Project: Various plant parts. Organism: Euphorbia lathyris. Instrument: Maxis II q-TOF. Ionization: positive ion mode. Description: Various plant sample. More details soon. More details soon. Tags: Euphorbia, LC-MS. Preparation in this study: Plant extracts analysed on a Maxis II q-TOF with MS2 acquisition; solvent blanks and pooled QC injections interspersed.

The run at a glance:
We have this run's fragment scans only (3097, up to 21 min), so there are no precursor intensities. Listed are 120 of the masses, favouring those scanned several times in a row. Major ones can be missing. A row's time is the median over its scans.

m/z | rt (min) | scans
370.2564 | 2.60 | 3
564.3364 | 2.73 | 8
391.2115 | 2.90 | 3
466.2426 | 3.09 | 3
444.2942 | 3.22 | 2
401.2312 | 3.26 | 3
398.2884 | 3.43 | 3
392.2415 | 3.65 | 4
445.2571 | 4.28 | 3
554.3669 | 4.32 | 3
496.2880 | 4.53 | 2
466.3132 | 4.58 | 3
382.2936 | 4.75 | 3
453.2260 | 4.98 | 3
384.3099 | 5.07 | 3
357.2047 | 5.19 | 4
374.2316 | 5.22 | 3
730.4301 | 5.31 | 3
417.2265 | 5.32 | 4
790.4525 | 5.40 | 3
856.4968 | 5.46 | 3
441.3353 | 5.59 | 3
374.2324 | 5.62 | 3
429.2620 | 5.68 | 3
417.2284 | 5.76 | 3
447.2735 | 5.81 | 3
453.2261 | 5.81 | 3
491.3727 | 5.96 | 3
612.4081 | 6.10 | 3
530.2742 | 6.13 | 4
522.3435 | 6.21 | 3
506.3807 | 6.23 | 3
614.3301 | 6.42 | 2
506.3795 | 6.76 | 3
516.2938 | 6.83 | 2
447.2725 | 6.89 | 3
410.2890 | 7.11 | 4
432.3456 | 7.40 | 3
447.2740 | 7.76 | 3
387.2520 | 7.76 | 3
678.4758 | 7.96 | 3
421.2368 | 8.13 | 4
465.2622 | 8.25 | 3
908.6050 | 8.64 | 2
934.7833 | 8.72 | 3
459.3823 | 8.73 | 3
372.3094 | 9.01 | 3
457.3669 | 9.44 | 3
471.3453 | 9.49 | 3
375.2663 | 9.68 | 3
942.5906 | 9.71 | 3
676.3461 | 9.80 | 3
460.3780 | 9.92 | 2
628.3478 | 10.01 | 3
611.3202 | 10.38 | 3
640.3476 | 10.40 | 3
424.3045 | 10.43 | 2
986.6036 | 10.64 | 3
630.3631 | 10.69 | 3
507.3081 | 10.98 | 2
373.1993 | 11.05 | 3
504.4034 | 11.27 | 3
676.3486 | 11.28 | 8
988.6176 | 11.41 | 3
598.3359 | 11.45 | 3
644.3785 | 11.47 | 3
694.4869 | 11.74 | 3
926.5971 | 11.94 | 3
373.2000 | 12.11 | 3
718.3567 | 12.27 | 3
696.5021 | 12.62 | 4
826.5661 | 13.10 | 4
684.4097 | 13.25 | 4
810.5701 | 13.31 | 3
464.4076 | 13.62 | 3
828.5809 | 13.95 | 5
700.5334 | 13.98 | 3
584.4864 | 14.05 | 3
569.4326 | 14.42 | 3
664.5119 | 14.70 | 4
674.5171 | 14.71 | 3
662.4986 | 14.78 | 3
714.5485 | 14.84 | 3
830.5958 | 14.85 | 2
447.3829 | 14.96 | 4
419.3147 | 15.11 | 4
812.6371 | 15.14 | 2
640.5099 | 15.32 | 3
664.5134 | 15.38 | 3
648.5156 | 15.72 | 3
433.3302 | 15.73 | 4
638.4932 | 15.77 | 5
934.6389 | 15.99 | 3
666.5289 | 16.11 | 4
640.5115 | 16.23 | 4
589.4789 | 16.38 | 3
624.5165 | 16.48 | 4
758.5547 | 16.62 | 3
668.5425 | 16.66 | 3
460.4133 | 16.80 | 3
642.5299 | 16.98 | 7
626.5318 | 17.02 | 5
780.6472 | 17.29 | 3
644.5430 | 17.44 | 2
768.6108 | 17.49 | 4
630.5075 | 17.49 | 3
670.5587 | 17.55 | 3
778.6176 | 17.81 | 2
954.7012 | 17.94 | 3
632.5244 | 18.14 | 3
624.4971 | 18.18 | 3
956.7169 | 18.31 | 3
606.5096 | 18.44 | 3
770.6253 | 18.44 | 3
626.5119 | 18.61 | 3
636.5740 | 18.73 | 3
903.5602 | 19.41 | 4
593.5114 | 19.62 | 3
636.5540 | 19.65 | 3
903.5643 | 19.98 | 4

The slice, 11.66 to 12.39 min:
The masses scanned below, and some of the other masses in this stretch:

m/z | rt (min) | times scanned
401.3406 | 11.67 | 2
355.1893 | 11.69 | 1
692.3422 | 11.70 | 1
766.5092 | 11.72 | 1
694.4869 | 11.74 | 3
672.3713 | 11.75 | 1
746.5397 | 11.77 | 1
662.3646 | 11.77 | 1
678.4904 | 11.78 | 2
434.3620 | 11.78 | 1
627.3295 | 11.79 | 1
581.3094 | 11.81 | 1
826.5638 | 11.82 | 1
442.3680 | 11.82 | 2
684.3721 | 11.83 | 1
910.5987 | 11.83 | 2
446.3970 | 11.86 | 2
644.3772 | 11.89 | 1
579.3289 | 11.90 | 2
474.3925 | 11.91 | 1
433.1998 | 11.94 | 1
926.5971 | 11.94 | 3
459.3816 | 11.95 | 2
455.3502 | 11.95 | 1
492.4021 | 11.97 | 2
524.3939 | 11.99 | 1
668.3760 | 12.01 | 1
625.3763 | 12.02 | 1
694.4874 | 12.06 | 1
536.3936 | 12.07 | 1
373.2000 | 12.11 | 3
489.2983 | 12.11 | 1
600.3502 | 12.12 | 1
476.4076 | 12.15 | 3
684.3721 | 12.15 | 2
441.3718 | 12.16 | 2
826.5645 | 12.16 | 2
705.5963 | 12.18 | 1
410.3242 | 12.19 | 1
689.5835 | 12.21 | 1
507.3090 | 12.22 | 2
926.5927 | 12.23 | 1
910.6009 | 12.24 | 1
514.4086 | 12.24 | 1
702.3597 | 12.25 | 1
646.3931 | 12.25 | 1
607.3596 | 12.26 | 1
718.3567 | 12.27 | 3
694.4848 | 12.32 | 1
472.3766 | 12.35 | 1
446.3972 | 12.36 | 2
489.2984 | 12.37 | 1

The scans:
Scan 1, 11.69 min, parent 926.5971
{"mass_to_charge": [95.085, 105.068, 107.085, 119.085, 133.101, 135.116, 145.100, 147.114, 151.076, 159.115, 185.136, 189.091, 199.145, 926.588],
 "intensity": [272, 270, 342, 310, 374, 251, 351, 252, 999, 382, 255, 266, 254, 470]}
Low-mass fragments fit 159.115 C12H15+, 145.100 C11H13+, 135.116 C10H15+, 119.085 C9H11+, 107.085 C8H11+, 95.085 C7H11+.

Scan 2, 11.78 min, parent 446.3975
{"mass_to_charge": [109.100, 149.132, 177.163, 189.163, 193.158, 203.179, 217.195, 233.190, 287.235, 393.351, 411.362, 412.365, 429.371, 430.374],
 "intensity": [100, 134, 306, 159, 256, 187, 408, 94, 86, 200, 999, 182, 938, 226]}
Ion formula C29H52NO2+; adduct and structure open.
Peak assignments: 109.100: C8H13+ | 177.163: C13H21+ | 189.163: C14H21+ | 193.158: C13H21O+ | 203.179: C15H23+ | 217.195: C16H25+ | 233.190: C16H25O+ | 287.235: C20H31O+ | 393.351: C29H45+ loss of 2 H2O + NH3 | 411.362: C29H47O+ loss of H2O + NH3 | 429.371: C29H49O2+ loss of NH3

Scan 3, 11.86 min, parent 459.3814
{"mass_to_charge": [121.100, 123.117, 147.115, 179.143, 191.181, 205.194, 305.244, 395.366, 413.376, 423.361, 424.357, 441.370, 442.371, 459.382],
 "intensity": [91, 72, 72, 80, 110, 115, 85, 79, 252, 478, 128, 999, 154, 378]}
Ion formula C30H51O3+; adduct and structure open.
Peak assignments: 123.117: C9H15+ | 147.115: C11H15+ | 179.143: C12H19O+ | 205.194: C15H25+ | 305.244: C20H33O2+ | 395.366: C29H47+ loss of CH2O2 + H2O | 413.376: C29H49O+ loss of CH2O2 | 423.361: C30H47O+ loss of 2 H2O | 441.370: C30H49O2+ loss of H2O | 459.382: precursor

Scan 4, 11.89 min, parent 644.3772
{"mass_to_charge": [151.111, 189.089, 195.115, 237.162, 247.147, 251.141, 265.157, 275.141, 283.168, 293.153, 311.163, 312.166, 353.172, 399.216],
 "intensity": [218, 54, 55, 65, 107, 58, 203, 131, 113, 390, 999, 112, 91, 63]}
C36H54NO9+; most likely C36H50O9 as [M+NH4]+. No structure assigned. Class: Prenol lipids.
Peak assignments: 151.111: C10H15O+ | 189.089: C12H13O2+ | 195.115: C15H15+ | 237.162: C18H21+ | 247.147: C19H19+ | 251.141: C18H19O+ | 265.157: C19H21O+ | 275.141: C20H19O+ | 283.168: C19H23O2+ | 293.153: C20H21O2+ | 311.163: C20H23O3+ | 353.172: C22H25O4+ | 399.216: C24H31O5+

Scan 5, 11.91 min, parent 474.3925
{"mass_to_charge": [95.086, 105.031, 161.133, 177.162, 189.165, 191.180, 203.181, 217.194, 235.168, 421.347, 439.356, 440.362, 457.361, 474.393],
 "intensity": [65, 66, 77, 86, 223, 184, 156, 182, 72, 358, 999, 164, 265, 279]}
C30H52NO3+; most likely C30H48O3 as [M+NH4]+. No structure assigned.
Peak assignments: 95.086: C7H11+ | 177.162: C13H21+ | 217.194: C16H25+ | 235.168: C15H23O2+ | 421.347: C30H45O+ loss of 2 H2O + NH3 | 439.356: C30H47O2+ loss of H2O + NH3 | 474.393: precursor

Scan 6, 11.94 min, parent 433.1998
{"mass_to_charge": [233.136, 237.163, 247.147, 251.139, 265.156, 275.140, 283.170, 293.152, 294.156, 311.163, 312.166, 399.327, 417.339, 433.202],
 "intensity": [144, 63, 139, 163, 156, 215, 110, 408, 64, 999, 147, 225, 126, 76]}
Ion formula C27H29O5+; adduct and structure open.
Peak assignments: 233.136: C11H21O5+ | 237.163: C18H21+ | 247.147: C19H19+ | 265.156: C19H21O+ | 275.140: C20H19O+ | 293.152: C20H21O2+ | 311.163: C20H23O3+ | 433.202: precursor

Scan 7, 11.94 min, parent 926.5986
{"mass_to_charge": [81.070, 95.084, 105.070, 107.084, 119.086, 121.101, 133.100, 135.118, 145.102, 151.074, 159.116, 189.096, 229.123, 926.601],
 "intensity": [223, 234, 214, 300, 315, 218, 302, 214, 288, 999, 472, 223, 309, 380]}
Low-mass fragments fit 159.116 C12H15+, 105.070 C8H9+, 95.084 C7H11+, 81.070 C6H9+.

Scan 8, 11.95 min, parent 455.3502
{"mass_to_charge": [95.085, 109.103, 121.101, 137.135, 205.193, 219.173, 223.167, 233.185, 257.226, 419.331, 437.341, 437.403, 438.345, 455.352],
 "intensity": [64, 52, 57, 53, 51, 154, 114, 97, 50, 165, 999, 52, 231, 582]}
Ion formula C30H47O3+; adduct and structure open.
Peak assignments: 95.085: C7H11+ | 205.193: C15H25+ | 219.173: C15H23O+ | 223.167: C14H23O2+ | 257.226: C19H29+ | 419.331: C30H43O+ loss of 2 H2O | 437.341: C30H45O2+ loss of H2O | 455.352: precursor

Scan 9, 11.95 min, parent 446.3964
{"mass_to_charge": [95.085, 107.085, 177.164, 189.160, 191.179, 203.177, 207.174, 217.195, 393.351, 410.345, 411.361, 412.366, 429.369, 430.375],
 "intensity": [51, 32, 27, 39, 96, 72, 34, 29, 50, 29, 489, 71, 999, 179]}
Ion formula C29H52NO2+; adduct and structure open.
Peak assignments: 95.085: C7H11+ | 191.179: C14H23+ | 393.351: C29H45+ loss of 2 H2O + NH3 | 411.361: C29H47O+ loss of H2O + NH3 | 429.369: C29H49O2+ loss of NH3

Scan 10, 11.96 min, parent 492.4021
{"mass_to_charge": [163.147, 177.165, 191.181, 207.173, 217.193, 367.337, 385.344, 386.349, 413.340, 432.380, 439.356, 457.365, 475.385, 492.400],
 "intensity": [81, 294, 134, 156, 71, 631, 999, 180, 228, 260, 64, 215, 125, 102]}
Ion formula C30H54NO4+; adduct and structure open.
Peak assignments: 163.147: C12H19+ | 207.173: C14H23O+ | 217.193: C16H25+ | 385.344: C27H45O+ | 413.340: C28H45O2+ | 432.380: C28H50NO2+ loss of C2H4O2 | 439.356: C30H47O2+ loss of 2 H2O + NH3 | 457.365: C30H49O3+ loss of H2O + NH3 | 492.400: precursor

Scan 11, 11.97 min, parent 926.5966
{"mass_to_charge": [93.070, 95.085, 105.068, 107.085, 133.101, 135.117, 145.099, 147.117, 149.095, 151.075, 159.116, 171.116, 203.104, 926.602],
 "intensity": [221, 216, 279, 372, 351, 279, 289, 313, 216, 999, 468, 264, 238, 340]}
Low-mass fragments fit 171.116 C13H15+, 159.116 C12H15+, 135.117 C10H15+, 107.085 C8H11+, 95.085 C7H11+, 93.070 C7H9+.

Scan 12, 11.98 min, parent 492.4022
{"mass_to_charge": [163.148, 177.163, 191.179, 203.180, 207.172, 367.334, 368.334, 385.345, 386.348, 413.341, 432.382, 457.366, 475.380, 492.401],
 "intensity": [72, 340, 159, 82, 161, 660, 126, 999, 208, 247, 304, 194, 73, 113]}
Ion formula C30H54NO4+; adduct and structure open.
Peak assignments: 163.148: C12H19+ | 177.163: C13H21+ | 191.179: C14H23+ | 207.172: C14H23O+ | 367.334: C27H43+ | 385.345: C27H45O+ | 413.341: C28H45O2+ | 432.382: C28H50NO2+ loss of C2H4O2 | 457.366: C30H49O3+ loss of H2O + NH3 | 492.401: precursor

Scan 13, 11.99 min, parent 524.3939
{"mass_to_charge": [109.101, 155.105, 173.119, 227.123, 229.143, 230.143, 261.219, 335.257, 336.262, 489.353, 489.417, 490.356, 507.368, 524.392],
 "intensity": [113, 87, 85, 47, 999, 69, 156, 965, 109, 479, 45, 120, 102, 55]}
Ion formula probably C30H54NO6+.
Peak assignments: 109.101: C8H13+ | 155.105: C9H15O2+ | 229.143: C12H21O4+ | 261.219: C18H29O+ | 335.257: C21H35O3+ | 489.353: C30H49O5+ loss of H2O + NH3 | 507.368: C30H51O6+ loss of NH3 | 524.392: precursor

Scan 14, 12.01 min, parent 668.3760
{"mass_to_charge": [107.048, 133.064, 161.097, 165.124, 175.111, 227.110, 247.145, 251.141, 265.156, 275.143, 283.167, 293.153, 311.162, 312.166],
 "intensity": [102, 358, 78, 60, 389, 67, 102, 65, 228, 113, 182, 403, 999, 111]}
C38H54NO9+; most likely C38H50O9 as [M+NH4]+. No structure assigned. Class: Prenol lipids.
Peak assignments: 107.048: C7H7O+ | 133.064: C9H9O+ | 175.111: C12H15O+ | 227.110: C8H19O7+ | 247.145: C19H19+ | 251.141: C18H19O+ | 265.156: C19H21O+ | 275.143: C20H19O+ | 283.167: C19H23O2+ | 293.153: C20H21O2+ | 311.162: C20H23O3+

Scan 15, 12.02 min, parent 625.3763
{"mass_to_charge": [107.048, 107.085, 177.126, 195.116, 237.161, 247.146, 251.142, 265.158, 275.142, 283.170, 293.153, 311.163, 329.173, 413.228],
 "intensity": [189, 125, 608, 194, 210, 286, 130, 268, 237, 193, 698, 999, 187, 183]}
Low-mass fragments fit 107.085 C8H11+.

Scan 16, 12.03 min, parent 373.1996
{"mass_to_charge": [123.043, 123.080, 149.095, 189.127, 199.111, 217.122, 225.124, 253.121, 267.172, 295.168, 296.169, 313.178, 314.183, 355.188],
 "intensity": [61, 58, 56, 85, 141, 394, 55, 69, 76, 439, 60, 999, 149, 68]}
Ion formula C22H29O5+; adduct and structure open.
Peak assignments: 123.043: C7H7O2+ | 123.080: C8H11O+ | 149.095: C10H13O+ | 189.127: C13H17O+ | 199.111: C14H15O+ | 217.122: C14H17O2+ | 253.121: C17H17O2+ | 267.172: C19H23O+ | 295.168: C20H23O2+ loss of C2H6O3 | 313.178: C20H25O3+ loss of C2H4O2 | 355.188: C22H27O4+ loss of H2O

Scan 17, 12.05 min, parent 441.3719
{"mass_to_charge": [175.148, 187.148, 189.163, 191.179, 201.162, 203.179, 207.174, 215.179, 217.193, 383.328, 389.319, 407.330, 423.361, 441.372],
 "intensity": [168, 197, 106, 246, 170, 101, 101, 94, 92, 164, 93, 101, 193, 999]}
Ion formula C30H49O2+; adduct and structure open.
Peak assignments: 175.148: C13H19+ | 187.148: C14H19+ | 189.163: C14H21+ | 191.179: C14H23+ | 201.162: C15H21+ | 203.179: C15H23+ | 207.174: C14H23O+ | 215.179: C16H23+ | 217.193: C16H25+ | 383.328: C27H43O+ loss of C3H6O | 389.319: C29H41+ | 407.330: C29H43O+ | 423.361: C30H47O+ loss of H2O | 441.372: precursor

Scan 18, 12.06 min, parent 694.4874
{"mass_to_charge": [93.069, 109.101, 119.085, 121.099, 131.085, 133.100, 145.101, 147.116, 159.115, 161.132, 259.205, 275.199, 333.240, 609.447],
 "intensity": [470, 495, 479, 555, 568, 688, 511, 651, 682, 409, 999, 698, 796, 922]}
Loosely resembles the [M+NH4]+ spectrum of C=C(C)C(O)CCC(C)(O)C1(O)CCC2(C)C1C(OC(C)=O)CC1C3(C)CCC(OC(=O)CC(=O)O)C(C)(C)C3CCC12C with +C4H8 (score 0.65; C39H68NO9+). Formula candidates: C39H68NO9+, score 0.43. Low-mass fragments fit 147.116 C11H15+, 145.101 C11H13+, 131.085 C10H11+, 119.085 C9H11+, 109.101 C8H13+, 93.069 C7H9+.

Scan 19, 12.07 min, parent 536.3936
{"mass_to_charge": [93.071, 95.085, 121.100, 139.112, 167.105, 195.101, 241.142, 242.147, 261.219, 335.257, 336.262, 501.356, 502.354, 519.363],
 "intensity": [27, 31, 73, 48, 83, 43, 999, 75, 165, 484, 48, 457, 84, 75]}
Ion formula probably C31H54NO6+.
Peak assignments: 167.105: C10H15O2+ | 195.101: C11H15O3+ | 241.142: C13H21O4+ | 261.219: C18H29O+ | 335.257: C21H35O3+ | 501.356: C31H49O5+ loss of H2O + NH3 | 519.363: C31H51O6+ loss of NH3

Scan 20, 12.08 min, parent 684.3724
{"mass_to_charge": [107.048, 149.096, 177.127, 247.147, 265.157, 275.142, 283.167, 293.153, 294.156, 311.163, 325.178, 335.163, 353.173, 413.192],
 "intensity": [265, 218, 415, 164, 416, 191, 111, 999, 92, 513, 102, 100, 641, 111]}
C38H54NO10+; most likely C38H50O10 as [M+NH4]+. No structure assigned. Class: Prenol lipids.
Peak assignments: 107.048: C7H7O+ | 149.096: C10H13O+ | 177.127: C12H17O+ | 247.147: C19H19+ | 265.157: C19H21O+ | 275.142: C20H19O+ | 283.167: C19H23O2+ | 293.153: C20H21O2+ | 311.163: C20H23O3+ | 325.178: C21H25O3+ | 335.163: C22H23O3+ | 353.173: C22H25O4+ | 413.192: C24H29O6+

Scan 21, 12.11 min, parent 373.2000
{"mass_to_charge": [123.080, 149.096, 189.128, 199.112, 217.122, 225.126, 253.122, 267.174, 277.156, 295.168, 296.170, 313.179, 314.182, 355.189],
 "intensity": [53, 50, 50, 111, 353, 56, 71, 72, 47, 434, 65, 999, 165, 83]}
Ion formula C22H29O5+; adduct and structure open.
Peak assignments: 123.080: C8H11O+ | 149.096: C10H13O+ | 189.128: C13H17O+ | 199.112: C14H15O+ | 217.122: C14H17O2+ | 225.126: C16H17O+ | 253.122: C17H17O2+ | 267.174: C19H23O+ | 277.156: C20H21O+ | 295.168: C20H23O2+ loss of C2H6O3 | 313.179: C20H25O3+ loss of C2H4O2 | 355.189: C22H27O4+ loss of H2O

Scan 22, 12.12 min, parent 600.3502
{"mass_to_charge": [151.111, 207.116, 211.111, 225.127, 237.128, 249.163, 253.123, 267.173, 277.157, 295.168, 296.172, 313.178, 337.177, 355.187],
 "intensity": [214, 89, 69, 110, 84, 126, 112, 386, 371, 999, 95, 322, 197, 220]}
C34H50NO8+; most likely C34H46O8 as [M+NH4]+. No structure assigned. Class: Prenol lipids.
Peak assignments: 151.111: C10H15O+ | 207.116: C16H15+ | 211.111: C15H15O+ | 225.127: C16H17O+ | 237.128: C17H17O+ | 249.163: C19H21+ | 267.173: C19H23O+ | 277.157: C20H21O+ | 295.168: C20H23O2+ | 313.178: C20H25O3+ | 337.177: C22H25O3+ | 355.187: C22H27O4+

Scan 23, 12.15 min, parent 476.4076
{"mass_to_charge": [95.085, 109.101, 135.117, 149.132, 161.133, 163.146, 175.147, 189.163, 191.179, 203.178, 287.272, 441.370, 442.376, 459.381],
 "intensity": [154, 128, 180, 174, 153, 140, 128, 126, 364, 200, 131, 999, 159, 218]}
Ion formula C30H54NO3+; adduct and structure open.
Peak assignments: 95.085: C7H11+ | 109.101: C8H13+ | 135.117: C10H15+ | 163.146: C12H19+ | 175.147: C13H19+ | 189.163: C14H21+ | 191.179: C14H23+ | 203.178: C15H23+ | 287.272: C21H35+ | 441.370: C30H49O2+ loss of H2O + NH3 | 459.381: C30H51O3+ loss of NH3

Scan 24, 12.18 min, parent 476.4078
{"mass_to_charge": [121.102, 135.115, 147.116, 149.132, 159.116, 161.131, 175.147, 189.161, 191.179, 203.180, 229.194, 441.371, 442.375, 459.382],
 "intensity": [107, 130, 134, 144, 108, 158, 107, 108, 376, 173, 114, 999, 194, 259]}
C30H54NO3+; most likely C30H50O3 as [M+NH4]+. No structure assigned.
Peak assignments: 147.116: C11H15+ | 159.116: C12H15+ | 175.147: C13H19+ | 191.179: C14H23+ | 229.194: C17H25+ | 441.371: C30H49O2+ loss of H2O + NH3 | 459.382: C30H51O3+ loss of NH3

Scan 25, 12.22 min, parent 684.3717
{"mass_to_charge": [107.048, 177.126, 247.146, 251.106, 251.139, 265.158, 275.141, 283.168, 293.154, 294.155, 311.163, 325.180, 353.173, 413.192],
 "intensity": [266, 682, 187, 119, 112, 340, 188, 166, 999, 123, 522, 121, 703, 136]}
C38H54NO10+; most likely C38H50O10 as [M+NH4]+. No structure assigned. Class: Prenol lipids.
Peak assignments: 107.048: C7H7O+ | 177.126: C12H17O+ | 247.146: C19H19+ | 251.106: C17H15O2+ | 265.158: C19H21O+ | 275.141: C20H19O+ | 283.168: C19H23O2+ | 293.154: C20H21O2+ | 311.163: C20H23O3+ | 325.180: C21H25O3+ | 353.173: C22H25O4+ | 413.192: C24H29O6+

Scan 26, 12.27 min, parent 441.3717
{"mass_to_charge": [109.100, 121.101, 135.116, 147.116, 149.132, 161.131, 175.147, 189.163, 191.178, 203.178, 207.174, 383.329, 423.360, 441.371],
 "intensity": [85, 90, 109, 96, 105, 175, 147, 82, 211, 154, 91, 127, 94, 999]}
Formula C30H48O2, ion [M+H]+. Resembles Soyaspongenol C (CC1(C)C=CC2(C)CCC3(C)C(=CCC4C5(C)CCC(O)C(C)(CO)C5CCC43C)C2C1) but not peak for peak; possibly an isomer. Compound class: Lipids and lipid-like molecules > Prenol lipids.
Peak assignments: 109.100: C8H13+ | 135.116: C10H15+ | 147.116: C11H15+ | 175.147: C13H19+ | 189.163: C14H21+ | 191.178: C14H23+ | 203.178: C15H23+ | 423.360: C30H47O+ loss of H2O | 441.371: precursor

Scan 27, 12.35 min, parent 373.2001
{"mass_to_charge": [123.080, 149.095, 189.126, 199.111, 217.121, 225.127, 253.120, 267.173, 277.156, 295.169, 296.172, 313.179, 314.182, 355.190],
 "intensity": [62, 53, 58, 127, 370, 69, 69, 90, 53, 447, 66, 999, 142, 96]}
Ion formula C22H29O5+; adduct and structure open.
Peak assignments: 123.080: C8H11O+ | 149.095: C10H13O+ | 189.126: C13H17O+ | 199.111: C14H15O+ | 217.121: C14H17O2+ | 225.127: C16H17O+ | 253.120: C17H17O2+ | 267.173: C19H23O+ | 277.156: C20H21O+ | 295.169: C20H23O2+ loss of C2H6O3 | 313.179: C20H25O3+ loss of C2H4O2 | 355.190: C22H27O4+ loss of H2O

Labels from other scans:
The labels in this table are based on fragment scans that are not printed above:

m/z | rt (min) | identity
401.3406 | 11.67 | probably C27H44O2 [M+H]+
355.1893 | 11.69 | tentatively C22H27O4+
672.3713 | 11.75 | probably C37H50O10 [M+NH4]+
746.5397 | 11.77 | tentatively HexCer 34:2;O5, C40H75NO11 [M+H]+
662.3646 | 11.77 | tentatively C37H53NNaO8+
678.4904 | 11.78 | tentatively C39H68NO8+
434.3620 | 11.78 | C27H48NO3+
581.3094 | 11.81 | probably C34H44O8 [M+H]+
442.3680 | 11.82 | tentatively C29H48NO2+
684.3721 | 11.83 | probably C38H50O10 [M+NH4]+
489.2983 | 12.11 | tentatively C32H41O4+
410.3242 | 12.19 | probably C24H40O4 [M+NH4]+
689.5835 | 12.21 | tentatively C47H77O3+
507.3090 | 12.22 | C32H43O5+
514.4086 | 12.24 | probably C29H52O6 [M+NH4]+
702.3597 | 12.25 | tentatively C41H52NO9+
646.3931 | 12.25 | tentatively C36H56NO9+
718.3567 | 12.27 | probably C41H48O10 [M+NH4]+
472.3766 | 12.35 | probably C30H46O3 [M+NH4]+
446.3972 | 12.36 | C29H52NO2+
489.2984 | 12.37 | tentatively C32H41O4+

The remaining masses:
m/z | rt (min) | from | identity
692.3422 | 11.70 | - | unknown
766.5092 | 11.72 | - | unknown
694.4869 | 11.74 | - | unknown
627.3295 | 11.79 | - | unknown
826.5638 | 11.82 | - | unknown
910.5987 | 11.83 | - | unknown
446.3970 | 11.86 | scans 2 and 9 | C29H52NO2+
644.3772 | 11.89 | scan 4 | probably C36H50O9 [M+NH4]+
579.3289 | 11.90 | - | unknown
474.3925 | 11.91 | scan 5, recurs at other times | probably C30H48O3 [M+NH4]+ (perhaps background, or a peak's tail)
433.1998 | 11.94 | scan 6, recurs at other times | C27H29O5+ (perhaps background, or a peak's tail)
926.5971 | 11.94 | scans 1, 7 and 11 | unknown
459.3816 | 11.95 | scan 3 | C30H51O3+
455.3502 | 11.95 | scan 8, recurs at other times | C30H47O3+ (perhaps background, or a peak's tail)
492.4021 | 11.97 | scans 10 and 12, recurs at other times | C30H54NO4+ (perhaps background, or a peak's tail)
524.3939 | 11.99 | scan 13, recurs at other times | tentatively C30H54NO6+ (perhaps background, or a peak's tail)
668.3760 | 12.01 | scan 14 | probably C38H50O9 [M+NH4]+
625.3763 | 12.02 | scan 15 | unknown
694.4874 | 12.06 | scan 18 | unknown
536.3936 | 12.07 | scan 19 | tentatively C31H54NO6+
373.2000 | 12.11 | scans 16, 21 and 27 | C22H29O5+
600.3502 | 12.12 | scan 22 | probably C34H46O8 [M+NH4]+
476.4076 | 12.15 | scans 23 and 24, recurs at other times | probably C30H50O3 [M+NH4]+ (perhaps background, or a peak's tail)
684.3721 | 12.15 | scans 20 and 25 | probably C38H50O10 [M+NH4]+
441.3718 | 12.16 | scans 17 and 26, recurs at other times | tentatively Soyaspongenol C or an isomer, C30H48O2 [M+H]+ (perhaps background, or a peak's tail)
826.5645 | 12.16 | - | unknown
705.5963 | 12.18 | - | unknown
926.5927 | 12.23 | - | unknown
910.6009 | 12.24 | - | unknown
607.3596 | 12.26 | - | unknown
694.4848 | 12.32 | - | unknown